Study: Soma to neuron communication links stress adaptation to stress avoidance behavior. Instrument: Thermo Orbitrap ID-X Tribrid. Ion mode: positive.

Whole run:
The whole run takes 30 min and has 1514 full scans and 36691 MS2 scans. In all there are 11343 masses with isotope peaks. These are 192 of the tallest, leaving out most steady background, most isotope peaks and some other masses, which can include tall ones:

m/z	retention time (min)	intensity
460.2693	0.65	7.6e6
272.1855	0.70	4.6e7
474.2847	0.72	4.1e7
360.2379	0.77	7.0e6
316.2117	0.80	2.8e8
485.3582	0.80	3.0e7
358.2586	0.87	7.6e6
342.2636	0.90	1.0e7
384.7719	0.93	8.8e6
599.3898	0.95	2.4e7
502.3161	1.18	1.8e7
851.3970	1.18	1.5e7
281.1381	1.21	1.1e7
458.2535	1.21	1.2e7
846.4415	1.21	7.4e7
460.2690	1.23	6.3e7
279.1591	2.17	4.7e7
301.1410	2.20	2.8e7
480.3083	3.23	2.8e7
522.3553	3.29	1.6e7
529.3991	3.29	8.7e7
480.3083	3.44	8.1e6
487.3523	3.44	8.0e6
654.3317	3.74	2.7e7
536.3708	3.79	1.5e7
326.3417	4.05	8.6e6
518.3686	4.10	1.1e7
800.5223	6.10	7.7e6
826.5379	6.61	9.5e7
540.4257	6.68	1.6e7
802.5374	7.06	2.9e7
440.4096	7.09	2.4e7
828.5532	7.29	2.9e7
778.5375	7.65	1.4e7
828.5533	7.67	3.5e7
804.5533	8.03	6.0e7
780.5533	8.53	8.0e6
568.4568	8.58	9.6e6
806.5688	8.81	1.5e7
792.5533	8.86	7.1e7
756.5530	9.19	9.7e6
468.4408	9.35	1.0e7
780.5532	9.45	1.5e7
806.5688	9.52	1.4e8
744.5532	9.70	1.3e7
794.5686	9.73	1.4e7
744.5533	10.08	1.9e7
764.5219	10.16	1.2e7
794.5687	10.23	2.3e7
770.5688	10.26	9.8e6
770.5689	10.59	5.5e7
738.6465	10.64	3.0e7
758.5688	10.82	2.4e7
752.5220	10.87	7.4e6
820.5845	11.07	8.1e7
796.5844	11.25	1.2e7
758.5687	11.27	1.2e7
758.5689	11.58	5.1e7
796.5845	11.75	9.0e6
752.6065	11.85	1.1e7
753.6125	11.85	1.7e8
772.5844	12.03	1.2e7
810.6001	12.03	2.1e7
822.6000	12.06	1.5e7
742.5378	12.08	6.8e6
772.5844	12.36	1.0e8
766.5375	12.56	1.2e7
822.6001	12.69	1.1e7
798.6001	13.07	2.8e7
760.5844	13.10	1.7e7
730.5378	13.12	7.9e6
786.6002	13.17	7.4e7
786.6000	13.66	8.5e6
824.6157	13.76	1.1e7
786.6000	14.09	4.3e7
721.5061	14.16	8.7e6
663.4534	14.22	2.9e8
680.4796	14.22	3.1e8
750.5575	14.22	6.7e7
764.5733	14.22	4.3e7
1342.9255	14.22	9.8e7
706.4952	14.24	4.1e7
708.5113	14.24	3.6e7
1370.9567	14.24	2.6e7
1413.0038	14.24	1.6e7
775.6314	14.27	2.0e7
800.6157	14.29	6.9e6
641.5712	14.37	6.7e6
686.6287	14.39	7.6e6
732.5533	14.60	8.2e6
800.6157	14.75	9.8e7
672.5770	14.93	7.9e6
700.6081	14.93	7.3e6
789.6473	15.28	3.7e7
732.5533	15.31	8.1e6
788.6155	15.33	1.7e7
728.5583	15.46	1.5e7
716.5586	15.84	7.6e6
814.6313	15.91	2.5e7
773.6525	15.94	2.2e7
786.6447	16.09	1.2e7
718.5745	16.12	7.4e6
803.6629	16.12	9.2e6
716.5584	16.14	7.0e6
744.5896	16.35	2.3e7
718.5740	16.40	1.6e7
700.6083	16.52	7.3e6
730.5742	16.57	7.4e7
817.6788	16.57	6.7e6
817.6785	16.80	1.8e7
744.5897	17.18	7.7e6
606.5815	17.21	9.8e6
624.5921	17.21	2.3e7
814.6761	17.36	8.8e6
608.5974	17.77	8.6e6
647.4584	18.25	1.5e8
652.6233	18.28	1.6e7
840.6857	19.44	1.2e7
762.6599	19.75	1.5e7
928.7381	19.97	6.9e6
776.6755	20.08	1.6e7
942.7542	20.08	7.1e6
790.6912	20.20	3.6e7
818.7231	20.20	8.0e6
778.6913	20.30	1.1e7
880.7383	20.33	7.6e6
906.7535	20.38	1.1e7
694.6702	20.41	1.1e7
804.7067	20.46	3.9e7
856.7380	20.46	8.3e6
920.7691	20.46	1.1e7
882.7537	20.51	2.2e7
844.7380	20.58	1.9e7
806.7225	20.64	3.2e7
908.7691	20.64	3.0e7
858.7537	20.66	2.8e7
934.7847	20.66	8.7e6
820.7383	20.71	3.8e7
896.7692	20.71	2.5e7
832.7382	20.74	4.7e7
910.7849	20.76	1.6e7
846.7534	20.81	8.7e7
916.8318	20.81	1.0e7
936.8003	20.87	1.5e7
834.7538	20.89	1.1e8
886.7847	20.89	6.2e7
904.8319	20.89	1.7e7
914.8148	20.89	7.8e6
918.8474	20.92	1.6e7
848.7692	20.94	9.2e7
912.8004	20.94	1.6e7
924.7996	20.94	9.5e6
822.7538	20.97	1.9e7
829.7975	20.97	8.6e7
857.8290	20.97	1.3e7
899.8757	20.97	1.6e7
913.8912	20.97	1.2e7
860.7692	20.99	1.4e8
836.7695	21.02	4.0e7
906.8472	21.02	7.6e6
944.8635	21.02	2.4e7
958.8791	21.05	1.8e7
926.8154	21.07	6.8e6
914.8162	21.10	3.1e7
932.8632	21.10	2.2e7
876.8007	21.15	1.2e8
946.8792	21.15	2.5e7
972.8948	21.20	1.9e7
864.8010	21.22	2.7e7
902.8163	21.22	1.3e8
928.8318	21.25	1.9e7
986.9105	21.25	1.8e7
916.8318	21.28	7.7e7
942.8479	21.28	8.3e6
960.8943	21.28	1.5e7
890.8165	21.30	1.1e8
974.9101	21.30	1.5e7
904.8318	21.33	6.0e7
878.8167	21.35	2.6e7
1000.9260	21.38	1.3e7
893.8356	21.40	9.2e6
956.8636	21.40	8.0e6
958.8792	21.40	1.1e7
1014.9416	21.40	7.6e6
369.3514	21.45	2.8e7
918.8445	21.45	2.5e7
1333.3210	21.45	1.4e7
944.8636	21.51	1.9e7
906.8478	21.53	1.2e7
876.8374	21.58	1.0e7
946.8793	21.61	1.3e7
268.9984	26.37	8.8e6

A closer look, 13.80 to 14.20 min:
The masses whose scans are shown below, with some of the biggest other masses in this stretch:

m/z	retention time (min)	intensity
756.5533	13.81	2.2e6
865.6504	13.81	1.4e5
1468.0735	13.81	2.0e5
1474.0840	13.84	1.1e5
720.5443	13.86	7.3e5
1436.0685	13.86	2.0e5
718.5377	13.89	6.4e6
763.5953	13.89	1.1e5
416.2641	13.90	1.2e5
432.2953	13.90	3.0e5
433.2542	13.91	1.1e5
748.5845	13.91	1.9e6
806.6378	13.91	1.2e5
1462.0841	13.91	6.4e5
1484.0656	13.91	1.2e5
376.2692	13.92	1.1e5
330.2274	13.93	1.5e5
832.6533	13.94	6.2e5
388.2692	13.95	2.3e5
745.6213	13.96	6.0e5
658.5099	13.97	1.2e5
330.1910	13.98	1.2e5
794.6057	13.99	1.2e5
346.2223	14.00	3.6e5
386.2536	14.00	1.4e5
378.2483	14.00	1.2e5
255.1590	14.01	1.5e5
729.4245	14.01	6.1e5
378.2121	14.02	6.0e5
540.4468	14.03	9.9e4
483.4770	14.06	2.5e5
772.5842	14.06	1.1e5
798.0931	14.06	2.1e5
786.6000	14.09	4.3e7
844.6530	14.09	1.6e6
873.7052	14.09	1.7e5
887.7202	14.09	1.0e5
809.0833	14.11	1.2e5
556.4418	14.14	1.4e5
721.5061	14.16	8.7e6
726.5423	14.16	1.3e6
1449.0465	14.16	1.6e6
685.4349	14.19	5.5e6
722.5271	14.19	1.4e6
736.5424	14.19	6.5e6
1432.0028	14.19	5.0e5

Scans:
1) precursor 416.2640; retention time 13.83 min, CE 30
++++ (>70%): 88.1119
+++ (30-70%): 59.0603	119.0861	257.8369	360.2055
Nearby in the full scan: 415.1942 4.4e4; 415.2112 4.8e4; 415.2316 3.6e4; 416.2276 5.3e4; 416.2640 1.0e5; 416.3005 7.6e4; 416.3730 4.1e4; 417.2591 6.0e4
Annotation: Best ion formula, uncertain: C21H38NO7+. The spectrum may be mixed.
Peak formulas, by exact mass: m/z 88.1119 C5H14N+; m/z 119.0861 C9H11+

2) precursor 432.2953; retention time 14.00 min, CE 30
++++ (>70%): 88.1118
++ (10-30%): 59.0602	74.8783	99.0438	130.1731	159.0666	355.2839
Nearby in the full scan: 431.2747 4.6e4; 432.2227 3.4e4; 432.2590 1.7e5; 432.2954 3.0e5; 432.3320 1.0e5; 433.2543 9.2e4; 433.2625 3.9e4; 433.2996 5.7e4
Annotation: Best ion formula, uncertain: C22H42NO7+. A better scan would help confirm this. The spectrum may be mixed.
Peak formulas, by exact mass: m/z 88.1118 C5H14N+; m/z 99.0438 C5H7O2+; m/z 355.2839 C21H39O4+ (loss of CH3NO3)

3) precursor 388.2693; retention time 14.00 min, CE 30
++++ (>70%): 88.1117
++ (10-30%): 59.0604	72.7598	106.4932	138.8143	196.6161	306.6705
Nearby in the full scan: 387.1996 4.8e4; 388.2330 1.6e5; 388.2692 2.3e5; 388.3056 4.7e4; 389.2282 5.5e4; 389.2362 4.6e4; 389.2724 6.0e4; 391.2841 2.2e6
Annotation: Best ion formula, uncertain: C20H38NO6+. A better scan would help confirm this. Some main peaks are unassigned, so the spectrum may be mixed. The spectrum may be mixed.

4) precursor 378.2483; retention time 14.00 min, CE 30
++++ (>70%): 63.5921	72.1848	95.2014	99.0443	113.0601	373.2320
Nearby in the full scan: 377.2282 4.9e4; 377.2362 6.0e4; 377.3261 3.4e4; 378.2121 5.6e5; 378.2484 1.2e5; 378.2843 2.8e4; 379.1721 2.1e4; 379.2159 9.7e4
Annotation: Best ion formula, uncertain: C18H36NO7+. A better scan would help confirm this. Some main peaks are unassigned, so the spectrum may be mixed. The spectrum may be mixed.

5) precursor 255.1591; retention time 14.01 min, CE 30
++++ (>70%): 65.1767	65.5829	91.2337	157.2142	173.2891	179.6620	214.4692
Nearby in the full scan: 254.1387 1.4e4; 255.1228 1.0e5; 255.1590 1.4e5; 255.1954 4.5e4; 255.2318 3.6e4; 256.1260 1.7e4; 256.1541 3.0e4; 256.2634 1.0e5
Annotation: Best ion formula, uncertain: C14H23O4+. A better scan would help confirm this. Some main peaks are unassigned, so the spectrum may be mixed. The spectrum may be mixed.

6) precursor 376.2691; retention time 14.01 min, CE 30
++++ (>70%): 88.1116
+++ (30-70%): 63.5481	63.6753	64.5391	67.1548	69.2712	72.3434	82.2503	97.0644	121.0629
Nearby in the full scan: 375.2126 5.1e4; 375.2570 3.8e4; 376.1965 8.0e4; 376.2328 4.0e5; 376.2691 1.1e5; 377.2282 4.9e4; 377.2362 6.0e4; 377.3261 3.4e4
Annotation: Best ion formula, uncertain: C19H38NO6+. Some main peaks are unassigned, so the spectrum may be mixed. The spectrum may be mixed.

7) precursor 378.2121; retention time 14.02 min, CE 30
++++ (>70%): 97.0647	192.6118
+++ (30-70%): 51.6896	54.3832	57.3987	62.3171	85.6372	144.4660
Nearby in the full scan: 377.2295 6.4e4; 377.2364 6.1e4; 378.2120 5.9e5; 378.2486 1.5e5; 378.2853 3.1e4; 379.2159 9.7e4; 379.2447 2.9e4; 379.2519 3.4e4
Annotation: The ion is C17H32NO8+. A better scan would help confirm this. Some main peaks are unassigned, so the spectrum may be mixed.

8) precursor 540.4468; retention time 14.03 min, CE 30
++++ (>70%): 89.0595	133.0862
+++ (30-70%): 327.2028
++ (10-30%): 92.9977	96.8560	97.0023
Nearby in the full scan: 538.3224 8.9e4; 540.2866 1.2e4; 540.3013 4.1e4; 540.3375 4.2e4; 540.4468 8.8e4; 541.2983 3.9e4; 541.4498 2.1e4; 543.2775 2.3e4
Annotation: [M+NH4]+ of C28H58O8; a weak lead is CCCCCCCCCCCCCCOCCOCCOCCOCCOCCOCCOCCO or something close to it. Class: Organooxygen compounds. The spectrum may be mixed.

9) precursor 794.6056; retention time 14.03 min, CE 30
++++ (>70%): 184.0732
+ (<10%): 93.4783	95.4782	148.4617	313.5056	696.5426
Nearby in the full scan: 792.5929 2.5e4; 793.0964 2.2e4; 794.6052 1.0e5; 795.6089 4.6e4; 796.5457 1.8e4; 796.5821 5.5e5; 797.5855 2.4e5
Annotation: The ion is C46H85NO7P+. Class: Glycerophospholipids. A better scan would help confirm this.
Peak formulas, by exact mass: m/z 184.0732 C5H15NO4P+

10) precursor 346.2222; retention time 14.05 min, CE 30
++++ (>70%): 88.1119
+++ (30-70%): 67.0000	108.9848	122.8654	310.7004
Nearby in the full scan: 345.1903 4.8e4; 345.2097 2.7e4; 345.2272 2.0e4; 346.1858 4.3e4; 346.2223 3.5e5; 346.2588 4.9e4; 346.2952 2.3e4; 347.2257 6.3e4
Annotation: Best ion formula, uncertain: C17H32NO6+. A better scan would help confirm this. Some main peaks are unassigned, so the spectrum may be mixed.

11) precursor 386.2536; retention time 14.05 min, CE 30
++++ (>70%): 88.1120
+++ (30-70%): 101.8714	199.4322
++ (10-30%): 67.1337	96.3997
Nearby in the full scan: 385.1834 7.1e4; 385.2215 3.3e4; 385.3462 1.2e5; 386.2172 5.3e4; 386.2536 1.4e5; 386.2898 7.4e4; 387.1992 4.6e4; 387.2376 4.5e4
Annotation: Best ion formula, uncertain: C20H36NO6+. A better scan would help confirm this. Some main peaks are unassigned, so the spectrum may be mixed. The spectrum may be mixed.

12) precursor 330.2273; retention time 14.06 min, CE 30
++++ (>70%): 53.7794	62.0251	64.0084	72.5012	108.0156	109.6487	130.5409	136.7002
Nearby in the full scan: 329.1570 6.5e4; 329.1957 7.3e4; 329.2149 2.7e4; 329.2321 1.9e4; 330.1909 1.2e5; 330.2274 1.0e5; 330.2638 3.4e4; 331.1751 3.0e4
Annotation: Best ion formula, uncertain: C17H32NO5+. A better scan would help confirm this. Some main peaks are unassigned, so the spectrum may be mixed. The spectrum may be mixed.

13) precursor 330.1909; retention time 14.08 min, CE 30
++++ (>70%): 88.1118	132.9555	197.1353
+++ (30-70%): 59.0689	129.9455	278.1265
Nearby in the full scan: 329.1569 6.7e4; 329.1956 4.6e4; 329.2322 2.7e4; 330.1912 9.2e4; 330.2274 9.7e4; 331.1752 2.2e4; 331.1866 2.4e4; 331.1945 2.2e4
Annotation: Best ion formula, uncertain: C16H28NO6+. Some main peaks are unassigned, so the spectrum may be mixed. The spectrum may be mixed.

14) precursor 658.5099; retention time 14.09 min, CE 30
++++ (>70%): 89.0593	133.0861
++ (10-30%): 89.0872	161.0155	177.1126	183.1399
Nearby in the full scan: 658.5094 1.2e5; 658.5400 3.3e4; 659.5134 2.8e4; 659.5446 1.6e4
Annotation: Ion C33H72NO11+, likely [M+NH4]+ of C33H68O11; structure open. Class: Organooxygen compounds.
Chance of each structure for C33H68O11 [M+NH4]+: C13-Alcohol-10-ethoxylate, CCCCCCCCCCCCCOCCOCCOCCOCCOCCOCCOCCOCCOCCOCCO 22%; something else 78%
Peak formulas, by exact mass: m/z 89.0593 C4H9O2+; m/z 133.0861 C6H13O3+; m/z 177.1126 C8H17O4+

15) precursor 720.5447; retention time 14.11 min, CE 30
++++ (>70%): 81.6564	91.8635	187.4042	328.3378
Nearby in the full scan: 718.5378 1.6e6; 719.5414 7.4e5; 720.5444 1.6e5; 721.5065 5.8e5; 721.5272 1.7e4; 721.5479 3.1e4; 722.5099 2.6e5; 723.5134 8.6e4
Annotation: Best ion formula, uncertain: C39H77NO8P+. The selected precursor is its M+2 isotope peak.

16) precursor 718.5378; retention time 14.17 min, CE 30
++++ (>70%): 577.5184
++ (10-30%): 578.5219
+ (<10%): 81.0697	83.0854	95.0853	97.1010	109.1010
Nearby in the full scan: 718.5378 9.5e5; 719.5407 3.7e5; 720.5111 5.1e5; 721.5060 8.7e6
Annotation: Lipid: PE 34:1 (C39H76NO8P, [M+H]+). Only the total of carbons and double bonds is known.
Peak formulas, by exact mass: m/z 81.0697 C6H9+; m/z 83.0854 C6H11+; m/z 95.0853 C7H11+; m/z 97.1010 C7H13+; m/z 109.1010 C8H13+; m/z 577.5184 C37H69O4+

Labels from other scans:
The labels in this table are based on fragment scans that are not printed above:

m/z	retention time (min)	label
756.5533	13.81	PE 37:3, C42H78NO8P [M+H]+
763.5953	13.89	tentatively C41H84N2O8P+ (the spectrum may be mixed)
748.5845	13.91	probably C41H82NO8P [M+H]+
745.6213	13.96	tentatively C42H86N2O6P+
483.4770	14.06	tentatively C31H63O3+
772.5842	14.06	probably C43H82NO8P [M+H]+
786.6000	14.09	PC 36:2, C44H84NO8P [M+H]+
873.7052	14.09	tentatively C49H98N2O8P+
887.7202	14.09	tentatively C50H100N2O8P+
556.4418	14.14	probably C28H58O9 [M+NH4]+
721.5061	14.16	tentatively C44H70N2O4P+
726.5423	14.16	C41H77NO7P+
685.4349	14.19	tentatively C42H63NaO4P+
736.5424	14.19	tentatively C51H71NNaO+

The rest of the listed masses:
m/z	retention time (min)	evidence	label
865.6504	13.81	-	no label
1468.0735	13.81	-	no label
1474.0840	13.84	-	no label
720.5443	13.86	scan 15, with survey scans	probably an isotope peak of 718.5377
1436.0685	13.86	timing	probably [2M+H]+ of the molecule that gives 718.5377 (PE 34:1)
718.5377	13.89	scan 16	PE 34:1, C39H76NO8P [M+H]+
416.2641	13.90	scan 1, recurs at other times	tentatively C21H38NO7+ (the spectrum may be mixed) (perhaps background, or a peak's tail)
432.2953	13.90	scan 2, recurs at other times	tentatively C22H42NO7+ (the spectrum may be mixed) (perhaps background, or a peak's tail)
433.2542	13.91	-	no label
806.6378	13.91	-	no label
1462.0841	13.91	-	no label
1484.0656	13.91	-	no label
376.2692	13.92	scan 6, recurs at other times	tentatively C19H38NO6+ (the spectrum may be mixed) (perhaps background, or a peak's tail)
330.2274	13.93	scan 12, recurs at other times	tentatively C17H32NO5+ (the spectrum may be mixed) (perhaps background, or a peak's tail)
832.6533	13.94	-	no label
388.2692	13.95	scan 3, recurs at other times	tentatively C20H38NO6+ (the spectrum may be mixed) (perhaps background, or a peak's tail)
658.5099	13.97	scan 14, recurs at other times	probably C33H68O11 [M+NH4]+ (perhaps background, or a peak's tail)
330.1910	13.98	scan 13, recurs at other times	tentatively C16H28NO6+ (the spectrum may be mixed) (perhaps background, or a peak's tail)
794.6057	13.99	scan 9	probably C46H85NO7P+
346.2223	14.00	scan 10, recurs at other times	tentatively C17H32NO6+ (the spectrum may be mixed) (perhaps background, or a peak's tail)
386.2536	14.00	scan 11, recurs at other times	tentatively C20H36NO6+ (the spectrum may be mixed) (perhaps background, or a peak's tail)
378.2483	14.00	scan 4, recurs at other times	tentatively C18H36NO7+ (the spectrum may be mixed) (perhaps background, or a peak's tail)
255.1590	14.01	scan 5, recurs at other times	tentatively C14H23O4+ (the spectrum may be mixed) (perhaps background, or a peak's tail)
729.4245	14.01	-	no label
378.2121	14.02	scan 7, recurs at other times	probably C17H32NO8+ (the spectrum may be mixed) (perhaps background, or a peak's tail)
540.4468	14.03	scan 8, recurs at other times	tentatively CCCCCCCCCCCCCCOCCOCCOCCOCCOCCOCCOCCO or an isomer, C28H58O8 [M+NH4]+ (the spectrum may be mixed), usually a lab contaminant (perhaps background, or a peak's tail)
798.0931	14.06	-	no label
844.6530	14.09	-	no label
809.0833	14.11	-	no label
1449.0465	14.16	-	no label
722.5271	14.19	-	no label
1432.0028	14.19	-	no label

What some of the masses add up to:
- At 13.89 min, 2 masses probably come from one molecule, PE 34:1 (C39H76NO8P): 718.5377 [M+H]+ and 1436.0685 [2M+H]+.